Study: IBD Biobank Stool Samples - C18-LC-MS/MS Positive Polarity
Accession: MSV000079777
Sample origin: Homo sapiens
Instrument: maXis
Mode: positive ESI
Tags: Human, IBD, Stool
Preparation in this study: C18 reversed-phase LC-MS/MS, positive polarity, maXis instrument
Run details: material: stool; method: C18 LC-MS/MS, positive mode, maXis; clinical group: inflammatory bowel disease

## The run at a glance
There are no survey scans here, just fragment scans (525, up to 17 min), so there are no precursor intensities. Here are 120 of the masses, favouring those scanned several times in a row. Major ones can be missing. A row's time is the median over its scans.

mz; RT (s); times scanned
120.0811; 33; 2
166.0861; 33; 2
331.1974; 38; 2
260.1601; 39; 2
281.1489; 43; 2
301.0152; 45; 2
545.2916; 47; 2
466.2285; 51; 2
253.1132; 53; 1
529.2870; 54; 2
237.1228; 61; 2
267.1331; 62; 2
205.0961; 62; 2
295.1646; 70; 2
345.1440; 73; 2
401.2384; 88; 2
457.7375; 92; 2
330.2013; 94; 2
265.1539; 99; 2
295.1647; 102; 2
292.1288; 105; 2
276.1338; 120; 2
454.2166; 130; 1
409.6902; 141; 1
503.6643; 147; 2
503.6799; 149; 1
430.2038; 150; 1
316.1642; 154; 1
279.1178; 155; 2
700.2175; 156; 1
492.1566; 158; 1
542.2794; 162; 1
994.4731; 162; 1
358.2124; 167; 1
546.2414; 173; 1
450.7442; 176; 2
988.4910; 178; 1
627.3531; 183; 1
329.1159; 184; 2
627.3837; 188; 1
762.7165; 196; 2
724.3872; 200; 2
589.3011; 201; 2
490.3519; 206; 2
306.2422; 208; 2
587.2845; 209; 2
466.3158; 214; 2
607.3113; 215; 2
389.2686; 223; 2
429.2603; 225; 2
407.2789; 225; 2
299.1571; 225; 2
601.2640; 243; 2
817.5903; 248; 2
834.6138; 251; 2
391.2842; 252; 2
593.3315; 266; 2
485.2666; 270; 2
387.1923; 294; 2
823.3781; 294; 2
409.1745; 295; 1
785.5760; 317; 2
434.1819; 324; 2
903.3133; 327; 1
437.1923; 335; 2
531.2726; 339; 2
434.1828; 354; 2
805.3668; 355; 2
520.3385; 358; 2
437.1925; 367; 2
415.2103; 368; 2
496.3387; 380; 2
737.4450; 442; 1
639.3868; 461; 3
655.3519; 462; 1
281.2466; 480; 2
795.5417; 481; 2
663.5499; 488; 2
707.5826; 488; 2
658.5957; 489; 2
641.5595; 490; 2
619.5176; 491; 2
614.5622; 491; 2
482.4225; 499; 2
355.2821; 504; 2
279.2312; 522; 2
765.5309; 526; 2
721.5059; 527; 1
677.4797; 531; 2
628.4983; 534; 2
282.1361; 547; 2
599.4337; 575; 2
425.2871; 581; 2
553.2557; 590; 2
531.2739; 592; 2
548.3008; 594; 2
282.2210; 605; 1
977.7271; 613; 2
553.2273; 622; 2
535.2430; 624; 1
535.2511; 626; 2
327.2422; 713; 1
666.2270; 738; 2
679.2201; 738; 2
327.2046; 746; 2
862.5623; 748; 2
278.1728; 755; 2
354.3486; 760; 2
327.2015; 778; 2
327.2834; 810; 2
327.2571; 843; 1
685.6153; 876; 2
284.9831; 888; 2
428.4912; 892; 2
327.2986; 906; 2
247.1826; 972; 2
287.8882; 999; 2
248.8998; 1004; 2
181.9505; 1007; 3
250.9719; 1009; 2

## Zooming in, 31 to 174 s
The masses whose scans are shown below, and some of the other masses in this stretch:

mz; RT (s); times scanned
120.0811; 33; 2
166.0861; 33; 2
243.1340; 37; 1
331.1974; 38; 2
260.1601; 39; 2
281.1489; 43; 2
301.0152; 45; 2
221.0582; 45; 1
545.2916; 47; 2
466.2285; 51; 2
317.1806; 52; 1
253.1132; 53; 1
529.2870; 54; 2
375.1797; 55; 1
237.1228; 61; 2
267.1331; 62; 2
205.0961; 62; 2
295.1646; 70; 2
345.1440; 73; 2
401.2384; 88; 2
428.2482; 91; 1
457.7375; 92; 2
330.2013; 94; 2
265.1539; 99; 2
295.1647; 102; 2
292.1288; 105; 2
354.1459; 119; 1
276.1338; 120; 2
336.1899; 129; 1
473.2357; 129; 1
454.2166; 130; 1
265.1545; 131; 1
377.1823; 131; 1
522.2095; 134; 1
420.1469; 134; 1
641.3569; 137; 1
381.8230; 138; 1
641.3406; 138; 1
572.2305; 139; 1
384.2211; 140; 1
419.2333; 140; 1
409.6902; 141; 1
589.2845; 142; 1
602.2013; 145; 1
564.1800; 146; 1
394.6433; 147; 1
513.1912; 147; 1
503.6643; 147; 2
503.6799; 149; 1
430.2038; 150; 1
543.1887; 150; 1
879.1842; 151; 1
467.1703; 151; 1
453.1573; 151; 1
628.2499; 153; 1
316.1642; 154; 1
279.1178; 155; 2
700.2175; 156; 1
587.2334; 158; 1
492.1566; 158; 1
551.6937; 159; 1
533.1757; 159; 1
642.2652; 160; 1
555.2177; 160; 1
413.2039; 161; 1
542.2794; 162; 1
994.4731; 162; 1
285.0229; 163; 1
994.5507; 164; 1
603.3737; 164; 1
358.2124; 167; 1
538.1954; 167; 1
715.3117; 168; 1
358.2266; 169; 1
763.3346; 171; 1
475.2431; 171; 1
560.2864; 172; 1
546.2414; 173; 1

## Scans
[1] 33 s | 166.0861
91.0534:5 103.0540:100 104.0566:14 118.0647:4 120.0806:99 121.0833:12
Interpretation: [M+H]+ of C9H11NO2; best candidate, uncertain: Phenylalanine, NC(Cc1ccccc1)C(=O)O.
Peak formulas, by exact mass: 91.0534 C7H7+ (C2H5NO2 lost); 103.0540 C8H7+ (CH5NO2 lost); 118.0647 C8H8N+ (CH4O2 lost); 120.0806 C8H10N+ (CH2O2 lost)
Chance of each structure for C9H11NO2 [M+H]+: Phenylalanine, NC(Cc1ccccc1)C(=O)O, p=0.67; not listed, p=0.33

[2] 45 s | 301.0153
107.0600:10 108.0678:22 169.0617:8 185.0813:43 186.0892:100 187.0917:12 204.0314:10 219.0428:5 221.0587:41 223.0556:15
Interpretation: Losses from the precursor: SO3 to 221.0587. Candidate ion formulas, none certain: C10H10ClN4O3S+, score 0.16.

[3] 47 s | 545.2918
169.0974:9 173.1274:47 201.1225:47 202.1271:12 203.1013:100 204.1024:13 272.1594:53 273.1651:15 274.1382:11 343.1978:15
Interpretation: Likely formula C23H40N6O9 ([M+H]+, ion C23H41N6O9+). Class: Polypeptides.
Peak formulas, by exact mass: 169.0974 C8H13N2O2+; 173.1274 C8H17N2O2+; 201.1225 C9H17N2O3+; 203.1013 C8H15N2O4+; 272.1594 C12H22N3O4+; 274.1382 C11H20N3O5+
Chance of each structure for C23H40N6O9 [M+H]+: CC(NC(=O)C(NC(=O)C(N)C(C)O)C(C)C)C(=O)NC(C)C(=O)N1CCCC1C(=O)NC(CO)C(=O)O, p=0.46; not listed, p=0.54

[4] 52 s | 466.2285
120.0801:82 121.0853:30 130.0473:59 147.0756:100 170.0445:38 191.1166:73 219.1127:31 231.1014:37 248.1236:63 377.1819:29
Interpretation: Likely formula C21H31N5O7 ([M+H]+, ion C21H32N5O7+).
Peak formulas, by exact mass: 120.0801 C8H10N+; 147.0756 C5H11N2O3+; 191.1166 C11H15N2O+; 219.1127 C12H15N2O2+; 231.1014 C14H15O3+; 248.1236 C9H18N3O5+; 377.1819 C18H25N4O5+ (C3H7NO2 lost)

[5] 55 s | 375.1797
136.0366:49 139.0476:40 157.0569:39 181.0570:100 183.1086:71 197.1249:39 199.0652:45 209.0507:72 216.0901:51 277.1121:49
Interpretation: Unknown.

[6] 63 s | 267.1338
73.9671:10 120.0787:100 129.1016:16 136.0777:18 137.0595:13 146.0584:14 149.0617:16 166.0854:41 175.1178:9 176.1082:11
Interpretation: Best ion formula, uncertain: C13H19N2O4+.
Peak formulas, by exact mass: 129.1016 C6H13N2O+ (C7H6O3 lost); 137.0595 C8H9O2+ (C5H10N2O2 lost); 146.0584 C9H8NO+ (C4H11NO3 lost); 166.0854 C9H12NO2+ (C4H7NO2 lost)

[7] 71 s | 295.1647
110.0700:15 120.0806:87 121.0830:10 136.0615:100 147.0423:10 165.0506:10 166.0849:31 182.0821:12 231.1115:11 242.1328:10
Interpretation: Likely formula C15H22N2O4 ([M+H]+, ion C15H23N2O4+).
Peak formulas, by exact mass: 120.0806 C8H10N+ (C7H13NO4 lost); 136.0615 C7H8N2O+•; 166.0849 C9H12NO2+ (C6H11NO2 lost); 182.0821 C12H10N2+•; 231.1115 C13H15N2O2+

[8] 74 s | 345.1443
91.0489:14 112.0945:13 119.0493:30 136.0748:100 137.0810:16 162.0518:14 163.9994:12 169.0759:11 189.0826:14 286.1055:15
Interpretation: Best ion formula, uncertain: C18H21N2O5+.
Peak formulas, by exact mass: 91.0489 C2H7N2O2+; 119.0493 C8H7O+; 136.0748 C8H10NO+; 169.0759 C11H9N2+ (C7H12O5 lost); 286.1055 C16H16NO4+ (C2H5NO lost)
Chance of each structure for C18H20N2O5 [M+H]+: Tyr-Tyr, NC(Cc1ccc(O)cc1)C(=O)NC(Cc1ccc(O)cc1)C(=O)O, p=0.37; not listed, p=0.63

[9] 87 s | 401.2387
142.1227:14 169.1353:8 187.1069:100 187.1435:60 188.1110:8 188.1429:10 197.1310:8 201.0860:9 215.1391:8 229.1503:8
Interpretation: Likely formula C18H32N4O6 ([M+H]+, ion C18H33N4O6+).
Peak formulas, by exact mass: 142.1227 C8H16NO+; 187.1069 C8H15N2O3+; 187.1435 C9H19N2O2+; 188.1429 C13H18N+; 197.1310 C15H17+; 201.0860 C8H13N2O4+; 215.1391 C10H19N2O3+ (C8H14N2O3 lost)

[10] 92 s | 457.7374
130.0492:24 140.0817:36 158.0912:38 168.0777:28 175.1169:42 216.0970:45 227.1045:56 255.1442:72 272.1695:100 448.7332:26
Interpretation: By mass alone: 130.0492 C5H8NO3+.

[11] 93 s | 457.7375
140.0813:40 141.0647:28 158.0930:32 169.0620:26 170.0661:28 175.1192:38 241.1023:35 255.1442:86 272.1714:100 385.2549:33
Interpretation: No confident match or formula.

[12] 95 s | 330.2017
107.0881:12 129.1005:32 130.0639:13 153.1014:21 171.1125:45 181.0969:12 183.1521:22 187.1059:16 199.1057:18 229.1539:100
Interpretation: Best ion formula, uncertain: C15H28N3O5+.
Peak formulas, by exact mass: 130.0639 C9H8N+; 153.1014 C8H13N2O+ (C7H15NO4 lost); 171.1125 C8H15N2O2+ (C7H13NO3 lost); 181.0969 C9H13N2O2+ (C6H15NO3 lost); 187.1059 C8H15N2O3+ (C7H13NO2 lost); 199.1057 C9H15N2O3+ (C6H13NO2 lost); 229.1539 C11H21N2O3+ (C4H7NO2 lost)
Chance of each structure for C15H27N3O5 [M+H]+: Thr-Pro-Leu, CC(C)CC(NC(=O)C1CCCN1C(=O)C(N)C(C)O)C(=O)O, p=0.23; Thr-Pro-Ile, CCC(C)C(NC(=O)C1CCCN1C(=O)C(N)C(C)O)C(=O)O, p=0.13; not listed, p=0.64

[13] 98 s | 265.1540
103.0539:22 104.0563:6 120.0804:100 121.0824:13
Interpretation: [M+H]+ of C14H20N2O3; probably Phenylalanylvaline, CC(C)C(NC(=O)C(N)Cc1ccccc1)C(=O)O or a near isomer. Class: Carboxylic acids and derivatives.
Peak formulas, by exact mass: 103.0539 C8H7+ (C6H14N2O3 lost); 120.0804 C8H10N+ (C6H11NO3 lost)

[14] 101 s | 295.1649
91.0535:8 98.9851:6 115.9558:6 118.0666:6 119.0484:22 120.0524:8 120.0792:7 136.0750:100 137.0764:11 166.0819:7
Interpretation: Tentatively H-Tyr-Leu-OH, CC(C)CC(NC(=O)C(N)Cc1ccc(O)cc1)C(=O)O or a related isomer (C15H22N2O4, [M+H]+). Class: Carboxylic acids and derivatives.
Peak formulas, by exact mass: 91.0535 C7H7+; 119.0484 C8H7O+ (C7H16N2O3 lost); 120.0792 C8H10N+ (C7H13NO4 lost); 136.0750 C8H10NO+ (C7H13NO3 lost)

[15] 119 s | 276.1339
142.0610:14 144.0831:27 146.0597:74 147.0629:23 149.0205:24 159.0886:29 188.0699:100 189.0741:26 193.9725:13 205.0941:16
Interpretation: Likely formula C14H17N3O3 ([M+H]+, ion C14H18N3O3+).
Peak formulas, by exact mass: 142.0610 C5H8N3O2+ (C9H10O lost); 146.0597 C9H8NO+ (C5H10N2O2 lost); 188.0699 C11H10NO2+ (C3H8N2O lost)

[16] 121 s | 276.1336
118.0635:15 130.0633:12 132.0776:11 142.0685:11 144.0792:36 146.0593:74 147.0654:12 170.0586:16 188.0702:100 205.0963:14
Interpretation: Tentatively Alanyl-tryptophan, CC(N)C(=O)NC(Cc1c[nH]c2ccccc12)C(=O)O or a related isomer (C14H17N3O3, [M+H]+).
Peak formulas, by exact mass: 144.0792 C10H10N+ (C4H8N2O3 lost); 146.0593 C9H8NO+ (C5H10N2O2 lost); 170.0586 C11H8NO+ (C3H10N2O2 lost); 188.0702 C11H10NO2+ (C3H8N2O lost); 205.0963 C11H13N2O2+ (C3H5NO lost)

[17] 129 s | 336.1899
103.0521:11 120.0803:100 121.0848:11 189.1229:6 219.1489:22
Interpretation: Likely formula C17H25N3O4 ([M+H]+, ion C17H26N3O4+).
Peak formulas, by exact mass: 120.0803 C8H10N+; 189.1229 C8H17N2O3+ (C9H9NO lost); 219.1489 C13H19N2O+ (C4H7NO3 lost)
Chance of each structure for C17H25N3O4 [M+H]+: Phe-Val-Ala, CC(NC(=O)C(NC(=O)C(N)Cc1ccccc1)C(C)C)C(=O)O, p=0.07; Phe-Ala-Val, CC(NC(=O)C(N)Cc1ccccc1)C(=O)NC(C(=O)O)C(C)C, p=0.07; Phe-Gly-Ile, CCC(C)C(NC(=O)CNC(=O)C(N)Cc1ccccc1)C(=O)O, p=0.07; not listed, p=0.79

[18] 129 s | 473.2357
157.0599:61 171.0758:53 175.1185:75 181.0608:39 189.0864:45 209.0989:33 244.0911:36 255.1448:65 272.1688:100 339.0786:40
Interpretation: By mass alone: 157.0599 C6H9N2O3+.

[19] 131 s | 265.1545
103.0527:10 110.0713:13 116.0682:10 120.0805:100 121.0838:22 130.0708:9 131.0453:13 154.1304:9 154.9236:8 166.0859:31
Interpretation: Likely formula C14H20N2O3 ([M+H]+, ion C14H21N2O3+).
Peak formulas, by exact mass: 103.0527 C8H7+ (C6H14N2O3 lost); 120.0805 C8H10N+ (C6H11NO3 lost); 131.0453 C4H7N2O3+ (C10H14 lost); 166.0859 C9H12NO2+ (C5H9NO lost)
Chance of each structure for C14H20N2O3 [M+H]+: 2-(5-aminopentanoylamino)-3-phenylpropanoic acid, NCCCCC(=O)NC(Cc1ccccc1)C(=O)O, p=0.21; Phenamide, CC(C)(N)CC(=O)NC(Cc1ccccc1)C(=O)O, p=0.04; 2-(butan-2-ylcarbamoylamino)-3-phenylpropanoic acid, CCC(C)NC(=O)NC(Cc1ccccc1)C(=O)O, p=0.03; 2-(4-aminopentanoylamino)-3-phenylpropanoic acid, CC(N)CCC(=O)NC(Cc1ccccc1)C(=O)O, p=0.03; not listed, p=0.69

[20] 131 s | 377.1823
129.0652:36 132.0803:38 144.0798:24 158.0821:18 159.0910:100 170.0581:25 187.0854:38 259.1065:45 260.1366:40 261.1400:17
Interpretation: Tentatively CC(NC(=O)C(Cc1c[nH]c2ccccc12)NC(=O)C(N)C(C)O)C(=O)O or a related isomer (C18H24N4O5, [M+H]+).
Peak formulas, by exact mass: 129.0652 C5H9N2O2+; 132.0803 C9H10N+; 144.0798 C10H10N+; 158.0821 C10H10N2+•; 159.0910 C10H11N2+; 187.0854 C11H11N2O+ (C7H14N2O4 lost); 259.1065 C14H15N2O3+ (C4H10N2O2 lost)
Chance of each structure for C18H24N4O5 [M+H]+: CC(NC(=O)C(Cc1c[nH]c2ccccc12)NC(=O)C(N)C(C)O)C(=O)O, p=0.41; not listed, p=0.59

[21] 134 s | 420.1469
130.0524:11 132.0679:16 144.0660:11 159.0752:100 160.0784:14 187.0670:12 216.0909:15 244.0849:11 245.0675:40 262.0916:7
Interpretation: Unknown.

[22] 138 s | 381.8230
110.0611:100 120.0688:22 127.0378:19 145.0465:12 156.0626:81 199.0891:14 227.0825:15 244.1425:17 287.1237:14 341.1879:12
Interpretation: Unassigned.

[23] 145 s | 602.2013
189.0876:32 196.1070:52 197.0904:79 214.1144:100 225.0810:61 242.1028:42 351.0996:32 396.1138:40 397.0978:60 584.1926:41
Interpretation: Losses from the precursor: H2O to 584.1926.

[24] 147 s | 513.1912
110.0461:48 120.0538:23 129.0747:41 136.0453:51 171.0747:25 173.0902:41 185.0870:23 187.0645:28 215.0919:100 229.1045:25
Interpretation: Not annotated.

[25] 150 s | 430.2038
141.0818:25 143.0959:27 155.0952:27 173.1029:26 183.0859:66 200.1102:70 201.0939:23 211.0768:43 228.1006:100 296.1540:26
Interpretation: Not annotated.

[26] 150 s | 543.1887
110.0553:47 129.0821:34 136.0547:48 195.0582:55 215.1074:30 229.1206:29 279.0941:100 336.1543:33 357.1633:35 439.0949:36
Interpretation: Unknown.

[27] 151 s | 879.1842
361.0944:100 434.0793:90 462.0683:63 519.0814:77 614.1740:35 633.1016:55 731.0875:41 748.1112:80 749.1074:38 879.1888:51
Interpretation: No confident match or formula.

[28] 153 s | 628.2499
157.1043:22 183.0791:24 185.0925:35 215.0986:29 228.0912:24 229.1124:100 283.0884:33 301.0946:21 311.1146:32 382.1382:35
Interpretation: No annotation.

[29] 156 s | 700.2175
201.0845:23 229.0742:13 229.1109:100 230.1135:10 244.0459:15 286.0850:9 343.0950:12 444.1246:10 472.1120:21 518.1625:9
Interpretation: No confident match or formula.

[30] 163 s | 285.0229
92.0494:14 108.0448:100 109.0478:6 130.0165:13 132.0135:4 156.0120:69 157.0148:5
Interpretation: [M+H]+ of C10H9ClN4O2S, probably Sulfachloropyridazine, Nc1ccc(S(=O)(=O)Nc2ccc(Cl)nn2)cc1.
Peak formulas, by exact mass: 92.0494 C6H6N+ (*c1ccc(N)cc1); 108.0448 C6H6NO+ (C4H4ClN3OS lost); 130.0165 C4H5ClN3+ (*Nc1ccc(Cl)nn1); 156.0120 C6H6NO2S+ (*S(=O)(=O)c1ccc(N)cc1)
Chance of each structure for C10H9ClN4O2S [M+H]+: Sulfachloropyridazine, Nc1ccc(S(=O)(=O)Nc2ccc(Cl)nn2)cc1, p=0.84; Sulfaclozine, Nc1ccc(S(=O)(=O)Nc2cncc(Cl)n2)cc1, p=0.06; not listed, p=0.10

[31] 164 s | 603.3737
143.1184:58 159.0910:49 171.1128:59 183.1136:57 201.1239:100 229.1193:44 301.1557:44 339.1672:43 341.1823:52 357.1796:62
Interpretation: By mass alone: 159.0910 C10H11N2+, 143.1184 C7H15N2O+. Often a marker: 159.0910 (tryptophan immonium); isomers are possible.

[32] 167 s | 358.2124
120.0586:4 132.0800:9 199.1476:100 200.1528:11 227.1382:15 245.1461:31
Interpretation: Best ion formula, uncertain: C20H28N3O3+.
Peak formulas, by exact mass: 132.0800 C9H10N+; 199.1476 C15H19+ (C5H9N3O3 lost); 227.1382 C11H19N2O3+ (C9H9N lost)

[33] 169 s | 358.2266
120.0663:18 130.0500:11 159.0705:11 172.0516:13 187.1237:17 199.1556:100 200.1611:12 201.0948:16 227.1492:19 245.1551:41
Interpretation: By mass alone: 130.0500 C5H8NO3+.

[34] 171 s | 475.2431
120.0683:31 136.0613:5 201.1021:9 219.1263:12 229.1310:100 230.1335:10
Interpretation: Best ion formula, uncertain: C24H30F3N6O+.
Peak formulas, by exact mass: 201.1021 C12H13N2O+

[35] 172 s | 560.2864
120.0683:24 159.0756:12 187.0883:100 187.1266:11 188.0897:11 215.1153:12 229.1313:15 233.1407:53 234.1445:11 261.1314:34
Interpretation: By mass alone: 159.0756 C6H11N2O3+.

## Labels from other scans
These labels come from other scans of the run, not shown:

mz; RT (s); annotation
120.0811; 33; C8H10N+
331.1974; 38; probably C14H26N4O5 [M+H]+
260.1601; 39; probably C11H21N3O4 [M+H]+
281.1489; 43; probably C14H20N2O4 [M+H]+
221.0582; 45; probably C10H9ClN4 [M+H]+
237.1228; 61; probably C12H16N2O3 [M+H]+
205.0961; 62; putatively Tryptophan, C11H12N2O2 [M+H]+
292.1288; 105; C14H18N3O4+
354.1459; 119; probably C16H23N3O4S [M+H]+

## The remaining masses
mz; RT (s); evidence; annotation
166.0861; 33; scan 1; tentatively Phenylalanine, C9H11NO2 [M+H]+
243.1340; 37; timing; probably [M+H-NH3]+ of the molecule that gives 260.1601 (C11H21N3O4)
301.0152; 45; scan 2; unassigned
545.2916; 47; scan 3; probably C23H40N6O9 [M+H]+
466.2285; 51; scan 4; probably C21H31N5O7 [M+H]+
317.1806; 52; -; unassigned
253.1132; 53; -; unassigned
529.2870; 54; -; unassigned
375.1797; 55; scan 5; unassigned
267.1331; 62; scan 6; tentatively C13H19N2O4+
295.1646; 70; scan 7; probably C15H22N2O4 [M+H]+
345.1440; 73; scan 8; tentatively C18H21N2O5+
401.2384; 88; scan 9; probably C18H32N4O6 [M+H]+
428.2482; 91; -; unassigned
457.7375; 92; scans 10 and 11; unassigned
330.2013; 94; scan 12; tentatively C15H28N3O5+
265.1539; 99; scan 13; likely Phenylalanylvaline or an isomer, C14H20N2O3 [M+H]+
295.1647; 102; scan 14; tentatively H-Tyr-Leu-OH or an isomer, C15H22N2O4 [M+H]+
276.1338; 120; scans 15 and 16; tentatively Alanyl-tryptophan or an isomer, C14H17N3O3 [M+H]+
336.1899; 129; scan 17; probably C17H25N3O4 [M+H]+
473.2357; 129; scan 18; unassigned
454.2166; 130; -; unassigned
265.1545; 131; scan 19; probably C14H20N2O3 [M+H]+
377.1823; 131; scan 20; tentatively CC(NC(=O)C(Cc1c[nH]c2ccccc12)NC(=O)C(N)C(C)O)C(=O)O or an isomer, C18H24N4O5 [M+H]+
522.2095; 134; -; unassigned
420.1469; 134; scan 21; unassigned
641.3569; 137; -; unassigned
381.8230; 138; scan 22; unassigned
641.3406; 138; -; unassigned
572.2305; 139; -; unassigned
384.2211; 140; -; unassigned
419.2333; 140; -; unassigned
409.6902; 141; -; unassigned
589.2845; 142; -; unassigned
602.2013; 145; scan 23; unassigned
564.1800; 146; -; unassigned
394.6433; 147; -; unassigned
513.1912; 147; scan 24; unassigned
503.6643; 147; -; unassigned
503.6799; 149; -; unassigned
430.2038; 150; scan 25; unassigned
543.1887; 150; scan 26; unassigned
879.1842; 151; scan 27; unassigned
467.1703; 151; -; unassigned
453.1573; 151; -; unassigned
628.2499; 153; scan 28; unassigned
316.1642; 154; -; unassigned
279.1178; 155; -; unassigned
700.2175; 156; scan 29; unassigned
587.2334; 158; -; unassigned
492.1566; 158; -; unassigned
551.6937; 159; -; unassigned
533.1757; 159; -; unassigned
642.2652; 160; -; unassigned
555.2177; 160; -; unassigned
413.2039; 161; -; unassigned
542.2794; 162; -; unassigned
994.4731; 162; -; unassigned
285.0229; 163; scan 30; likely Sulfachloropyridazine, C10H9ClN4O2S [M+H]+, often an added standard
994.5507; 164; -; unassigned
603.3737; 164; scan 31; unassigned
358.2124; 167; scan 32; tentatively C20H28N3O3+
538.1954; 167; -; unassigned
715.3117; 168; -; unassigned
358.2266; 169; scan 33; unassigned
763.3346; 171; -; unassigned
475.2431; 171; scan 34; tentatively C24H30F3N6O+
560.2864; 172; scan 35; unassigned
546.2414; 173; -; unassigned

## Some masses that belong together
- At 39 s, 2 masses probably come from one molecule, C11H21N3O4: 260.1601 [M+H]+ and 243.1340 [M+H-NH3]+.